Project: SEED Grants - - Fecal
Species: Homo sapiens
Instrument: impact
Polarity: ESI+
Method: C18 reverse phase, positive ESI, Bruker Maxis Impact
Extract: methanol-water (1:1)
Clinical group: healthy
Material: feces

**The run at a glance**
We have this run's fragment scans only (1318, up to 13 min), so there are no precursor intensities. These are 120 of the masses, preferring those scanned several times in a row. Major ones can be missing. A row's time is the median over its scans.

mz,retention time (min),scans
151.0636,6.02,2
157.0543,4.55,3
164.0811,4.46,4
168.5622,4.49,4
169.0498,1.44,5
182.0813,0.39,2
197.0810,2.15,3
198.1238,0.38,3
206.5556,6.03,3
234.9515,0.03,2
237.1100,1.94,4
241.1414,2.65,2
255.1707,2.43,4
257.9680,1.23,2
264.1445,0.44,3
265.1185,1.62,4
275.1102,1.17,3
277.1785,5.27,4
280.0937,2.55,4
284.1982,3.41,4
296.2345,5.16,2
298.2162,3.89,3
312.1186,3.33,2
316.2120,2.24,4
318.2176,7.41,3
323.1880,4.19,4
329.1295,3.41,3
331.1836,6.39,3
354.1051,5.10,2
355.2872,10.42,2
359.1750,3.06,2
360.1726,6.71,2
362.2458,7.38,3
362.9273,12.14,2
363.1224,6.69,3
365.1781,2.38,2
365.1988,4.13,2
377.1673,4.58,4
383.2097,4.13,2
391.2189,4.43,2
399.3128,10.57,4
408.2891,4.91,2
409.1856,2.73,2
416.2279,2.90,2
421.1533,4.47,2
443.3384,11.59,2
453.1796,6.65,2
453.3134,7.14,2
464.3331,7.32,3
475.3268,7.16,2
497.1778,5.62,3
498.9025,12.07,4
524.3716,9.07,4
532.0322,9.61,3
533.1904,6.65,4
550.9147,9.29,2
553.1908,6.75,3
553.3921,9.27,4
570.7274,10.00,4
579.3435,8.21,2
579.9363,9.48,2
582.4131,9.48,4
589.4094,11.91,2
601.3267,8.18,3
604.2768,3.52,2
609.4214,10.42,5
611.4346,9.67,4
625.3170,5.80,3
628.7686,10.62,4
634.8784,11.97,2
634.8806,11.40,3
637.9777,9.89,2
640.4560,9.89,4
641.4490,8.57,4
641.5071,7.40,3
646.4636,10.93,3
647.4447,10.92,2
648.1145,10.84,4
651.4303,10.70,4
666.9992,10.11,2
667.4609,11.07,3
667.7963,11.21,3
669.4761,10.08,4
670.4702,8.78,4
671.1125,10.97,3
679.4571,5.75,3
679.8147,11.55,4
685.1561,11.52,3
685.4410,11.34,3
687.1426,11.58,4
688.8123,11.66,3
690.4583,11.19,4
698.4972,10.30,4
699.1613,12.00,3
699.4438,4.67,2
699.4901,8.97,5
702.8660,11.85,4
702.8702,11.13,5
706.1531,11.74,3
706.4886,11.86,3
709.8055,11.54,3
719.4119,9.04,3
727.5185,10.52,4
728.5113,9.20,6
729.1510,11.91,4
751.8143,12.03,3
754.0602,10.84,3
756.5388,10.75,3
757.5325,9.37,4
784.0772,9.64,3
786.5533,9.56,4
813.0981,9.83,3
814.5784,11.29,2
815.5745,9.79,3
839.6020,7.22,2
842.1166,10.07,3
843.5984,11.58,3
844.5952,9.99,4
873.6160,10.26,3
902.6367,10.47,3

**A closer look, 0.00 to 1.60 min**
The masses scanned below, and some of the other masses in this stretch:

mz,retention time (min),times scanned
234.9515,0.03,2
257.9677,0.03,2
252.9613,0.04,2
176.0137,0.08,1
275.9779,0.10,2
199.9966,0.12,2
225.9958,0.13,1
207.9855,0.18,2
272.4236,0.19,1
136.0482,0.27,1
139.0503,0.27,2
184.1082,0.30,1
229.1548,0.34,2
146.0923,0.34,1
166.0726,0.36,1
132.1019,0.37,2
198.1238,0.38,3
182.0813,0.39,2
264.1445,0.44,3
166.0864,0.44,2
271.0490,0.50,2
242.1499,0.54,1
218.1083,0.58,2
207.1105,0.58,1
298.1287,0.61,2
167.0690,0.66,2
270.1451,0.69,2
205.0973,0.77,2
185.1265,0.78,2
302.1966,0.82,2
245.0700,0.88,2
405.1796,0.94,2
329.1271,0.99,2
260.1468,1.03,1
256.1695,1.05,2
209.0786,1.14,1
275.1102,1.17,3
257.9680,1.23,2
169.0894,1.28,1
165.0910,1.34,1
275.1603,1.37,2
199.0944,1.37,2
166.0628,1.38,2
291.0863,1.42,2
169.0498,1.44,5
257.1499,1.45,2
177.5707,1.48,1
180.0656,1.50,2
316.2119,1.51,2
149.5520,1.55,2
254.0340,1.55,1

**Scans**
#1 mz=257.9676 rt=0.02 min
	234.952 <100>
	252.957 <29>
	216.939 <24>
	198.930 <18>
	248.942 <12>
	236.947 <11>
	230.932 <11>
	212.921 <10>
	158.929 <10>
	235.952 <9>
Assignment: Reads as inorganic or metal-containing ion.

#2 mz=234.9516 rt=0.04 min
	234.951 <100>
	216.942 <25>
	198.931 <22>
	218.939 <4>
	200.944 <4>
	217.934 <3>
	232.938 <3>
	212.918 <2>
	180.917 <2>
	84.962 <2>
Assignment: Reads as inorganic or metal-containing ion. A better scan would help confirm this.

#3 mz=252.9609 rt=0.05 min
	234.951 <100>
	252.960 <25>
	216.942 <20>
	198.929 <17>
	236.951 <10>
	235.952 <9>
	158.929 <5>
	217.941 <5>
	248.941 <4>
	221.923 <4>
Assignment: Reads as inorganic or metal-containing ion.

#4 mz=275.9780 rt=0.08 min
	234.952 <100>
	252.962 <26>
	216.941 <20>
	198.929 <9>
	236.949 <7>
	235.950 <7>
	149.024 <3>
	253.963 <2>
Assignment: Reads as inorganic or metal-containing ion.

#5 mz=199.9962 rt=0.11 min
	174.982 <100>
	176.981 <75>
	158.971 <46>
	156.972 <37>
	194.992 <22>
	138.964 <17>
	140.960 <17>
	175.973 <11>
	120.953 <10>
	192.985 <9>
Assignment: Reads as inorganic or metal-containing ion.

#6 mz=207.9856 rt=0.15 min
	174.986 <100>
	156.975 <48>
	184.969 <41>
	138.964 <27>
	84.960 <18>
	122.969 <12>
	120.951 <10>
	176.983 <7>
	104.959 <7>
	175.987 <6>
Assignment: Reads as inorganic or metal-containing ion.

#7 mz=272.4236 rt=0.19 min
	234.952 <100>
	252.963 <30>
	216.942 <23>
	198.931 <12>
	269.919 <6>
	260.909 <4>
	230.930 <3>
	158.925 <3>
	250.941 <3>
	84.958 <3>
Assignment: Reads as inorganic or metal-containing ion.

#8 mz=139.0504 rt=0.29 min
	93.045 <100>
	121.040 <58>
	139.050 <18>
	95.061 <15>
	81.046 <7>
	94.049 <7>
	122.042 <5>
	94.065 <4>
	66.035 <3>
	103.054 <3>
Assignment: Neutral formula C6H6N2O2 ([M+H]+); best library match Urocanic acid, SMILES O=C(O)C=Cc1c[nH]cn1.
Fragment ions: 66.035 = C4H4N+ (C2H3NO2 lost); 93.045 = C5H5N2+ (CH2O2 lost); 95.061 = C5H7N2+ (CO2 lost); 121.040 = C6H5N2O+ (H2O lost); 139.050 = C6H7N2O2+ (precursor)

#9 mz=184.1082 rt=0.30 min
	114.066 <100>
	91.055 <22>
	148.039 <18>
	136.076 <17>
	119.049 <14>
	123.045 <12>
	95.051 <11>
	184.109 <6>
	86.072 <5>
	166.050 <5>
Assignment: Ion C8H14N3O2+, likely [M+H]+ of C8H13N3O2; structure open.
Fragment ions: 86.072 = C3H8N3+ (C5H6O2 lost); 91.055 = C7H7+ (CH7N3O2 lost); 95.051 = C6H7O+ (C2H7N3O lost); 114.066 = C4H8N3O+ (C4H6O lost); 123.045 = C7H7O2+ (CH7N3 lost); 184.109 = C8H14N3O2+ (precursor)

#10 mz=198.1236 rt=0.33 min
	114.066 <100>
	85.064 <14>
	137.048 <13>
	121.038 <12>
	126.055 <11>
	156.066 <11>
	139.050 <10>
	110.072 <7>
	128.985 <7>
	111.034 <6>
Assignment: Mass differences fit C3H9N to 139.050. Formula candidates: C9H16N3O2+ 0.27. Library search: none.

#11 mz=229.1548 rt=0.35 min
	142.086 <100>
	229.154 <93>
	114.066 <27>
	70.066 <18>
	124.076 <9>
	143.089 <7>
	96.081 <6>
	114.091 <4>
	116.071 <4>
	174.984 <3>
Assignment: Tentatively Tmap, CC(C(=O)N1CCCC1C(=O)[O-])[N+](C)(C)C (C11H21N2O3, [M]+). A better scan would help confirm this.
Fragment ions: 70.066 = C4H8N+; 96.081 = C6H10N+; 114.091 = C6H12NO+; 124.076 = C7H10NO+; 142.086 = C7H12NO2+ (C4H9NO lost); 229.154 = C11H21N2O3+ (precursor)
Candidates for C11H20N2O3 [M]+, with the chance of each: Tmap, CC(C(=O)N1CCCC1C(=O)[O-])[N+](C)(C)C 0.63; none of these 0.37

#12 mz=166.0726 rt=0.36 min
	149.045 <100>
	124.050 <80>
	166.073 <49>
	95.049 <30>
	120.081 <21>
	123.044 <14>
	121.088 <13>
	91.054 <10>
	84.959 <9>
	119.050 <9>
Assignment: Ion C6H8N5O+, likely [M+H]+ of C6H7N5O; structure open.
Fragment ions: 124.050 = C5H6N3O+ (CH2N2 lost); 149.045 = C6H5N4O+ (NH3 lost); 166.073 = C6H8N5O+ (precursor)
Candidates for C6H7N5O [M+H]+, with the chance of each: 7-MeG, Cn1cnc2nc(N)nc(O)c21 0.34; 1-Methylguanine, Cn1c(N)nc2nc[nH]c2c1=O 0.05; none of these 0.61

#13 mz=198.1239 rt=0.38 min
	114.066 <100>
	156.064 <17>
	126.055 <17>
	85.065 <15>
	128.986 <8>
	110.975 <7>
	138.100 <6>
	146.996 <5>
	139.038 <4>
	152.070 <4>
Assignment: Best ion formula, uncertain: C9H16N3O2+.
Fragment ions: 85.065 = C5H9O+; 114.066 = C4H8N3O+ (C5H8O lost); 126.055 = C6H8NO2+ (C3H8N2 lost); 152.070 = C8H10NO2+ (CH6N2 lost)

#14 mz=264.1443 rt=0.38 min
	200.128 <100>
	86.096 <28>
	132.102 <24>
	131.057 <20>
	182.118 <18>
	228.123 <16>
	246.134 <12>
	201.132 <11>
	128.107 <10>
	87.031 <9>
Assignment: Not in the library, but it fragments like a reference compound (CC(C)(C)C(N)C(=O)OCC(=O)C(O)C(O)C(O)CO) offset by -30.0106 = -CH2O. (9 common, 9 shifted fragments) That gives C11H21NO6 ([M+H]+). The formula is firmer than the structure.
Fragment ions: 86.096 = C5H12N+; 128.107 = C7H14NO+; 132.102 = C6H14NO2+; 182.118 = C10H16NO2+; 200.128 = C10H18NO3+ (CH2O2 + H2O lost); 228.123 = C11H18NO4+ (2 H2O lost); 246.134 = C11H20NO5+ (H2O lost)

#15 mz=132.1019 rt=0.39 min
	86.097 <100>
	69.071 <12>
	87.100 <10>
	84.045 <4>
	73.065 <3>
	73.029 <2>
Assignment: [M+H]+ of C6H13NO2; a weak lead is Leucine, CC(C)CC(N)C(=O)O or something close to it.
Fragment ions: 69.071 = C5H9+ (CH5NO2 lost); 84.045 = C4H6NO+; 86.097 = C5H12N+ (CH2O2 lost)

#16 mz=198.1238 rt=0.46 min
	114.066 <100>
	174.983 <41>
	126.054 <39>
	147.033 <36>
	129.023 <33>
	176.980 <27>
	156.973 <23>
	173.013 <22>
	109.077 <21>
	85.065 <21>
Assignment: Best ion formula, uncertain: C9H16N3O2+. This spectrum alone may not be enough to confirm it. Some main peaks are unassigned, so the spectrum may be mixed.

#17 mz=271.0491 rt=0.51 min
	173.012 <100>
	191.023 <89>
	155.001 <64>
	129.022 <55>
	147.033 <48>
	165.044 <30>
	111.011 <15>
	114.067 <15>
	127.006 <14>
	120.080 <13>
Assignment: Reads as metal adduct ion.

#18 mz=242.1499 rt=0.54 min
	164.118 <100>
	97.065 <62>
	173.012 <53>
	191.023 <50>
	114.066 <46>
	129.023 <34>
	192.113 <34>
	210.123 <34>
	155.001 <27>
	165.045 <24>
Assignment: Mass differences fit CH4O to 210.123. Formula: undetermined. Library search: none.

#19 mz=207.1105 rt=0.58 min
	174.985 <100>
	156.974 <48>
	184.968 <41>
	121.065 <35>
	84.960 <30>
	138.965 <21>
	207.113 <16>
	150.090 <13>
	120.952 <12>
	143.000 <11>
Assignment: Ion formula C9H16N2NaO2+; adduct and structure open. Another ion of the same compound would help confirm this. Some main peaks are unassigned, so the spectrum may be mixed.

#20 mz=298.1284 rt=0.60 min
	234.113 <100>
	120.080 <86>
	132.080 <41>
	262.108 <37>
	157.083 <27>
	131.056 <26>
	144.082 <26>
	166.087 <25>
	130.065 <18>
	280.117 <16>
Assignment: Ion C14H20NO6+, likely [M+H]+ of C14H19NO6; structure open.
Fragment ions: 120.080 = C8H10N+; 130.065 = C9H8N+; 132.080 = C9H10N+; 144.082 = C10H10N+; 166.087 = C9H12NO2+; 234.113 = C13H16NO3+ (CH2O2 + H2O lost); 262.108 = C14H16NO4+ (2 H2O lost); 280.117 = C14H18NO5+ (H2O lost)
Candidates for C14H19NO6 [M+H]+, with the chance of each: O=C(O)C(Cc1ccccc1)NCC1(O)OCC(O)C1O 0.28; O=CC(NC(Cc1ccccc1)C(=O)O)C(O)C(O)CO (in silico) 0.05; O=C(O)C(Cc1ccccc1)N=CC(O)C(O)C(O)CO (in silico) 0.03; none of these 0.64

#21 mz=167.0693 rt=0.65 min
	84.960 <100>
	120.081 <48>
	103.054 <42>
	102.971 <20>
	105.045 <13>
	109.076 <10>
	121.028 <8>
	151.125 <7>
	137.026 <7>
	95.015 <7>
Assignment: Reads as inorganic or metal-containing ion. A better scan would help confirm this.

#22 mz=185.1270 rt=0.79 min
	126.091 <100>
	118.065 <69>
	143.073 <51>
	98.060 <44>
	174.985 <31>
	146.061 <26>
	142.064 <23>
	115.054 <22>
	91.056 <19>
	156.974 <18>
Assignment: Tentatively N-[3-(2-oxopyrrolidin-1-yl)propyl]acetamide, CC(=O)NCCCN1CCCC1=O (C9H16N2O2, [M+H]+). A better scan would help confirm this.
Fragment ions: 91.056 = C7H7+; 98.060 = C5H8NO+ (C4H9NO lost); 118.065 = C8H8N+; 126.091 = C7H12NO+ (C2H5NO lost)
Candidates for C9H16N2O2 [M+H]+, with the chance of each: N-[3-(2-oxopyrrolidin-1-yl)propyl]acetamide, CC(=O)NCCCN1CCCC1=O 0.66; none of these 0.34

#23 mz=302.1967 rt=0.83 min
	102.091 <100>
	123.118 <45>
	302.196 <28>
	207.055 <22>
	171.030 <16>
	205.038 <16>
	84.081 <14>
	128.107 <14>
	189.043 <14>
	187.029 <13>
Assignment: Best ion formula, uncertain: C15H28NO5+.
Fragment ions: 84.081 = C5H10N+; 102.091 = C5H12NO+; 123.118 = C9H15+; 128.107 = C7H14NO+; 302.196 = C15H28NO5+ (precursor)
Candidates for C15H27NO5 [M+H]+, with the chance of each: CCON1C(C)(C)CC(OC(=O)CCC(=O)O)CC1(C)C 0.14; CC1(C)CC(OC(=O)CCC(=O)O)CC(C)(C)N1CCO 0.09; CC(CC=O)CN(C(=O)OC(C)(C)C)C(=O)OC(C)(C)C 0.04; none of these 0.73

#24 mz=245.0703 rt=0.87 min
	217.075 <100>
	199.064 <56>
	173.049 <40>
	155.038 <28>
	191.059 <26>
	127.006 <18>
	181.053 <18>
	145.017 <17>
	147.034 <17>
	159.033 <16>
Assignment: Reads as metal adduct ion. A better scan would help confirm this.

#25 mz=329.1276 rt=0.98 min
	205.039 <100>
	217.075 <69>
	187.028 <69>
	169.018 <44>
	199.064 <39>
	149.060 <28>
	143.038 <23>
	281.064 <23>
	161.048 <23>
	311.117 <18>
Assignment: Reads as metal adduct ion.

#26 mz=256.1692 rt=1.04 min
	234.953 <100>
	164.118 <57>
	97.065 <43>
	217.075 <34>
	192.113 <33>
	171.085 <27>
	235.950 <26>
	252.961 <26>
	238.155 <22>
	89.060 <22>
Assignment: Formula: undetermined. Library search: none.

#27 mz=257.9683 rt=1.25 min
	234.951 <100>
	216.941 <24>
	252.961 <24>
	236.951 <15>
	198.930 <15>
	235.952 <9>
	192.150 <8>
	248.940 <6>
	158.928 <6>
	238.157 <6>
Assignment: Reads as inorganic or metal-containing ion.

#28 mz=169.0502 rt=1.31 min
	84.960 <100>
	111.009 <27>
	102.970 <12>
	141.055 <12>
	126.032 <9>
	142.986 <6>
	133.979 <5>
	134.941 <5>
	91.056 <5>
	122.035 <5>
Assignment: Ion formula C8H9O4+; adduct and structure open. Some main peaks are unassigned, so the spectrum may be mixed.

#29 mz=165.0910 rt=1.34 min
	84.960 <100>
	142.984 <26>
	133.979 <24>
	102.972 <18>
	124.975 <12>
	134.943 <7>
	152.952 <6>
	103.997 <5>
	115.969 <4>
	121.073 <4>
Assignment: Ion C10H13O2+, likely [M+H]+ of C10H12O2; structure open. Some main peaks are unassigned, so the spectrum may be mixed.

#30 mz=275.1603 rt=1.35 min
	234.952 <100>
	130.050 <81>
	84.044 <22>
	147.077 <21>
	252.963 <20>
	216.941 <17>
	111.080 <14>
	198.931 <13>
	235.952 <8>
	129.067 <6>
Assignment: Ion C12H23N2O5+, likely [M+H]+ of C12H22N2O5; structure open. Some main peaks are unassigned, so the spectrum may be mixed.

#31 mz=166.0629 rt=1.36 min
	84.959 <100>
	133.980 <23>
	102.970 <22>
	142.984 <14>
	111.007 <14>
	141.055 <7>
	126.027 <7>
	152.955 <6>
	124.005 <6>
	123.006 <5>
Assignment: Ion formula C10H9NNa+; adduct and structure open. Another ion of the same compound would help confirm this. Some main peaks are unassigned, so the spectrum may be mixed.

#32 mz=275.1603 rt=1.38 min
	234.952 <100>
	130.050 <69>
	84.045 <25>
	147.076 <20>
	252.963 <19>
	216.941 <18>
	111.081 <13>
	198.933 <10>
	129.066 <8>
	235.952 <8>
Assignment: Ion C12H23N2O5+, likely [M+H]+ of C12H22N2O5; structure open. Some main peaks are unassigned, so the spectrum may be mixed.

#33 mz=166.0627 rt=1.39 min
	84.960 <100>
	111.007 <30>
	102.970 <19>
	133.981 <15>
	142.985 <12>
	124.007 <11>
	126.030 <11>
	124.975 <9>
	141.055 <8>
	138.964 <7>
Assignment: Best ion formula, uncertain: C10H9NNa+. Another ion of the same compound would help confirm this. Some main peaks are unassigned, so the spectrum may be mixed.

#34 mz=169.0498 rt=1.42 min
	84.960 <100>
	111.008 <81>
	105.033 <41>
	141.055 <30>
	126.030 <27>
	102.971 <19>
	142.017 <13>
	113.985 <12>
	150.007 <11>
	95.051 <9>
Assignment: Ion formula C8H9O4+; adduct and structure open. Class: Organooxygen compounds.
Fragment ions: 95.051 = C6H7O+ (C2H2O3 lost); 105.033 = C7H5O+ (CH2O2 + H2O lost); 111.008 = C5H3O3+ (C3H6O lost); 141.055 = C7H9O3+ (CO lost)

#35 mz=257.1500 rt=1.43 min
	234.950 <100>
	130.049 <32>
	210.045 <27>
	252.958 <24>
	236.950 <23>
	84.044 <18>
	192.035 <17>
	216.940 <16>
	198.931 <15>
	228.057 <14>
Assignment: Best ion formula, uncertain: C12H21N2O4+. Another ion of the same compound would help confirm this. Some main peaks are unassigned, so the spectrum may be mixed.

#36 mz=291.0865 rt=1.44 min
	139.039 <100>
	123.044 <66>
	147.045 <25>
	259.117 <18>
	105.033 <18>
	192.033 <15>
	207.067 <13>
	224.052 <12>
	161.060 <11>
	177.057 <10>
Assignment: [M+H]+ of C15H14O6; a weak lead is epicatechin, Oc1cc(O)c2c(c1)OC(c1ccc(O)c(O)c1)C(O)C2 or something close to it.
Fragment ions: 105.033 = C7H5O+; 123.044 = C7H7O2+; 139.039 = C7H7O3+; 147.045 = C9H7O2+; 161.060 = C10H9O2+; 177.057 = C10H9O3+; 207.067 = C11H11O4+ (C4H4O2 lost)
Candidates for C15H14O6 [M+H]+, with the chance of each: epicatechin, Oc1cc(O)c2c(c1)OC(c1ccc(O)c(O)c1)C(O)C2 0.35; 3`,4,4`,5,7-Pentahydroxyflavan, Oc1cc(O)c2c(c1)OC(c1ccc(O)c(O)c1)CC2O 0.04; none of these 0.61

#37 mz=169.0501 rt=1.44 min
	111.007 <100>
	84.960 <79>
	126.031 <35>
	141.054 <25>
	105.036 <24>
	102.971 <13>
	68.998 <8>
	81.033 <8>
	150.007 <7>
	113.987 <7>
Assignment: Tentatively 2,6-Dimethoxyquinone, COC1=CC(=O)C=C(OC)C1=O (C8H8O4, [M+H]+).
Fragment ions: 68.998 = C3HO2+; 81.033 = C5H5O+ (C3H4O3 lost); 111.007 = C5H3O3+ (C3H6O lost); 141.054 = C7H9O3+ (CO lost)
Candidates for C8H8O4 [M+H]+, with the chance of each: 2,6-Dimethoxyquinone, COC1=CC(=O)C=C(OC)C1=O 0.51; 2,5-Dimethoxy-1,4-benzoquinone, COC1=CC(=O)C(OC)=CC1=O 0.14; 3,5-dimethoxycyclohexa-3,5-diene-1,2-dione, COC1=CC(=O)C(=O)C(OC)=C1 0.06; 4,5-dimethoxycyclohexa-3,5-diene-1,2-dione, COC1=CC(=O)C(=O)C=C1OC 0.05; 2,3-Dimethoxy-1,4-benzoquinone, COC1=C(OC)C(=O)C=CC1=O 0.03; none of these 0.21

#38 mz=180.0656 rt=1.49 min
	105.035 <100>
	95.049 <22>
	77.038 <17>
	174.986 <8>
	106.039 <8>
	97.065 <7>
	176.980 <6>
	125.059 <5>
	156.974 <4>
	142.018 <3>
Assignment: Ion formula C9H10NO3+; adduct and structure open.
Fragment ions: 77.038 = C6H5+; 95.049 = C6H7O+ (C3H3NO2 lost); 97.065 = C6H9O+ (C3HNO2 lost); 105.035 = C7H5O+ (C2H5NO2 lost); 125.059 = C7H9O2+ (C2HNO lost)

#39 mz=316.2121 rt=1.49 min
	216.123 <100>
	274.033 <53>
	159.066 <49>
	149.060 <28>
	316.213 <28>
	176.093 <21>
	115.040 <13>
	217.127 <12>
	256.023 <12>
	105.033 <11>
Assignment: Ion C16H30NO5+, likely [M+H]+ of C16H29NO5; structure open.
Fragment ions: 105.033 = C7H5O+; 115.040 = C5H7O3+; 149.060 = C9H9O2+; 159.066 = C7H11O4+; 176.093 = C7H14NO4+; 216.123 = C10H18NO4+; 316.213 = C16H30NO5+ (precursor)
Candidates for C16H29NO5 [M+H]+, with the chance of each: COC(=O)CCC(=O)OCCN1C(C)(C)CC(O)CC1(C)C 0.38; C=C(CC(=O)OC)OOCCN1C(C)(C)CC(O)CC1(C)C 0.17; none of these 0.45

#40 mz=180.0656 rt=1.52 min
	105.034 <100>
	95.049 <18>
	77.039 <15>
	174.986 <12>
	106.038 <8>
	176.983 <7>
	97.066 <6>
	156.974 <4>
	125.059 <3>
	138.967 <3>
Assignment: Ion formula C9H10NO3+; adduct and structure open. A better scan would help confirm this.
Fragment ions: 77.039 = C6H5+; 95.049 = C6H7O+ (C3H3NO2 lost); 97.066 = C6H9O+ (C3HNO2 lost); 105.034 = C7H5O+ (C2H5NO2 lost)

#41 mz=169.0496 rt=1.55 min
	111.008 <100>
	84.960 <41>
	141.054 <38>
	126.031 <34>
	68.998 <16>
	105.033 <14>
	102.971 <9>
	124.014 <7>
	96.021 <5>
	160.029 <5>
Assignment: Tentatively 2,6-Dimethoxyquinone, COC1=CC(=O)C=C(OC)C1=O (C8H8O4, [M+H]+). Class: Organooxygen compounds.
Fragment ions: 68.998 = C3HO2+; 105.033 = C7H5O+ (CH2O2 + H2O lost); 111.008 = C5H3O3+ (C3H6O lost); 141.054 = C7H9O3+ (CO lost)
Candidates for C8H8O4 [M+H]+, with the chance of each: 2,6-Dimethoxyquinone, COC1=CC(=O)C=C(OC)C1=O 0.59; 2,5-Dimethoxy-1,4-benzoquinone, COC1=CC(=O)C(OC)=CC1=O 0.14; 4,5-dimethoxycyclohexa-3,5-diene-1,2-dione, COC1=CC(=O)C(=O)C=C1OC 0.05; 3,5-dimethoxycyclohexa-3,5-diene-1,2-dione, COC1=CC(=O)C(=O)C(OC)=C1 0.04; none of these 0.18

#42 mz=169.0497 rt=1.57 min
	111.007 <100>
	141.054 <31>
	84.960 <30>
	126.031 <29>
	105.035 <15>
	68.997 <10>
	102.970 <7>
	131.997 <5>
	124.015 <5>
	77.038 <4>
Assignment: Tentatively 2,6-Dimethoxyquinone, COC1=CC(=O)C=C(OC)C1=O (C8H8O4, [M+H]+).
Fragment ions: 68.997 = C3HO2+; 77.038 = C6H5+ (C2H4O4 lost); 105.035 = C7H5O+ (CH2O2 + H2O lost); 111.007 = C5H3O3+ (C3H6O lost); 141.054 = C7H9O3+ (CO lost)
Candidates for C8H8O4 [M+H]+, with the chance of each: 2,6-Dimethoxyquinone, COC1=CC(=O)C=C(OC)C1=O 0.58; 2,5-Dimethoxy-1,4-benzoquinone, COC1=CC(=O)C(OC)=CC1=O 0.14; 4,5-dimethoxycyclohexa-3,5-diene-1,2-dione, COC1=CC(=O)C(=O)C=C1OC 0.05; 3,5-dimethoxycyclohexa-3,5-diene-1,2-dione, COC1=CC(=O)C(=O)C(OC)=C1 0.04; none of these 0.19

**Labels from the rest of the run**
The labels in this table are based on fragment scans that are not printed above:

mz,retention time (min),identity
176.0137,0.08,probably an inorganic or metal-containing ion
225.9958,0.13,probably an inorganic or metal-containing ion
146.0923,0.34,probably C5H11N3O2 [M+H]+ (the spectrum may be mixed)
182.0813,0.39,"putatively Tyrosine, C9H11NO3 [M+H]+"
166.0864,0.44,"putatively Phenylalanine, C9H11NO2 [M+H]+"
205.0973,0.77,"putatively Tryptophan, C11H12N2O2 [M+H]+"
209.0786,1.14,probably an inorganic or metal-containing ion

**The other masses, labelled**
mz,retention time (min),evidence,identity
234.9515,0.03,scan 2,probably an inorganic or metal-containing ion
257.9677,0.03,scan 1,probably an inorganic or metal-containing ion
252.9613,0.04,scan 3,probably an inorganic or metal-containing ion
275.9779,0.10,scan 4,probably an inorganic or metal-containing ion
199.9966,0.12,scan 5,probably an inorganic or metal-containing ion
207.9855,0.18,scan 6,probably an inorganic or metal-containing ion
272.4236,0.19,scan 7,probably an inorganic or metal-containing ion
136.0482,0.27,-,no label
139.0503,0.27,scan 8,"putatively Urocanic acid, C6H6N2O2 [M+H]+"
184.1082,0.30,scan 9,probably C8H13N3O2 [M+H]+
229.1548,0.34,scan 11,"tentatively Tmap, C11H21N2O3 [M]+"
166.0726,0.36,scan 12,probably C6H7N5O [M+H]+
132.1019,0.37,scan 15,"tentatively Leucine or an isomer, C6H13NO2 [M+H]+"
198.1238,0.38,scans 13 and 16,tentatively C9H16N3O2+
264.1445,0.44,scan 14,probably C11H21NO6 [M+H]+
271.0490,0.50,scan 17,probably a metal adduct ion
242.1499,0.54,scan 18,no label
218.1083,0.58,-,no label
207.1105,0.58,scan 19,probably C9H16N2NaO2+ (the spectrum may be mixed)
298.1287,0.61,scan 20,probably C14H19NO6 [M+H]+
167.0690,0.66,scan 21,probably an inorganic or metal-containing ion
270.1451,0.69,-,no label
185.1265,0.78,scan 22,"tentatively N-[3-(2-oxopyrrolidin-1-yl)propyl]acetamide, C9H16N2O2 [M+H]+"
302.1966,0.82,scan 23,tentatively C15H28NO5+
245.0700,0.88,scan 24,probably a metal adduct ion
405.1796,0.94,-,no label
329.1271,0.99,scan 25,probably a metal adduct ion
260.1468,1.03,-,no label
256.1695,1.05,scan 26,no label
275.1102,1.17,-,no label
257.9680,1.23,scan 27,probably an inorganic or metal-containing ion
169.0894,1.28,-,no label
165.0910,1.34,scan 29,probably C10H12O2 [M+H]+ (the spectrum may be mixed)
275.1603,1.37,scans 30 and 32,probably C12H22N2O5 [M+H]+ (the spectrum may be mixed)
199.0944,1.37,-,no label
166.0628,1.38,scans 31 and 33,probably C10H9NNa+ (the spectrum may be mixed)
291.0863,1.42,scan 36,"tentatively epicatechin or an isomer, C15H14O6 [M+H]+"
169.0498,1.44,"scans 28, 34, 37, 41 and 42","tentatively 2,6-Dimethoxyquinone, C8H8O4 [M+H]+"
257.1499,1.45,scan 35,tentatively C12H21N2O4+ (the spectrum may be mixed)
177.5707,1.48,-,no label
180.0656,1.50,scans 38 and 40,C9H10NO3+
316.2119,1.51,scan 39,probably C16H29NO5 [M+H]+
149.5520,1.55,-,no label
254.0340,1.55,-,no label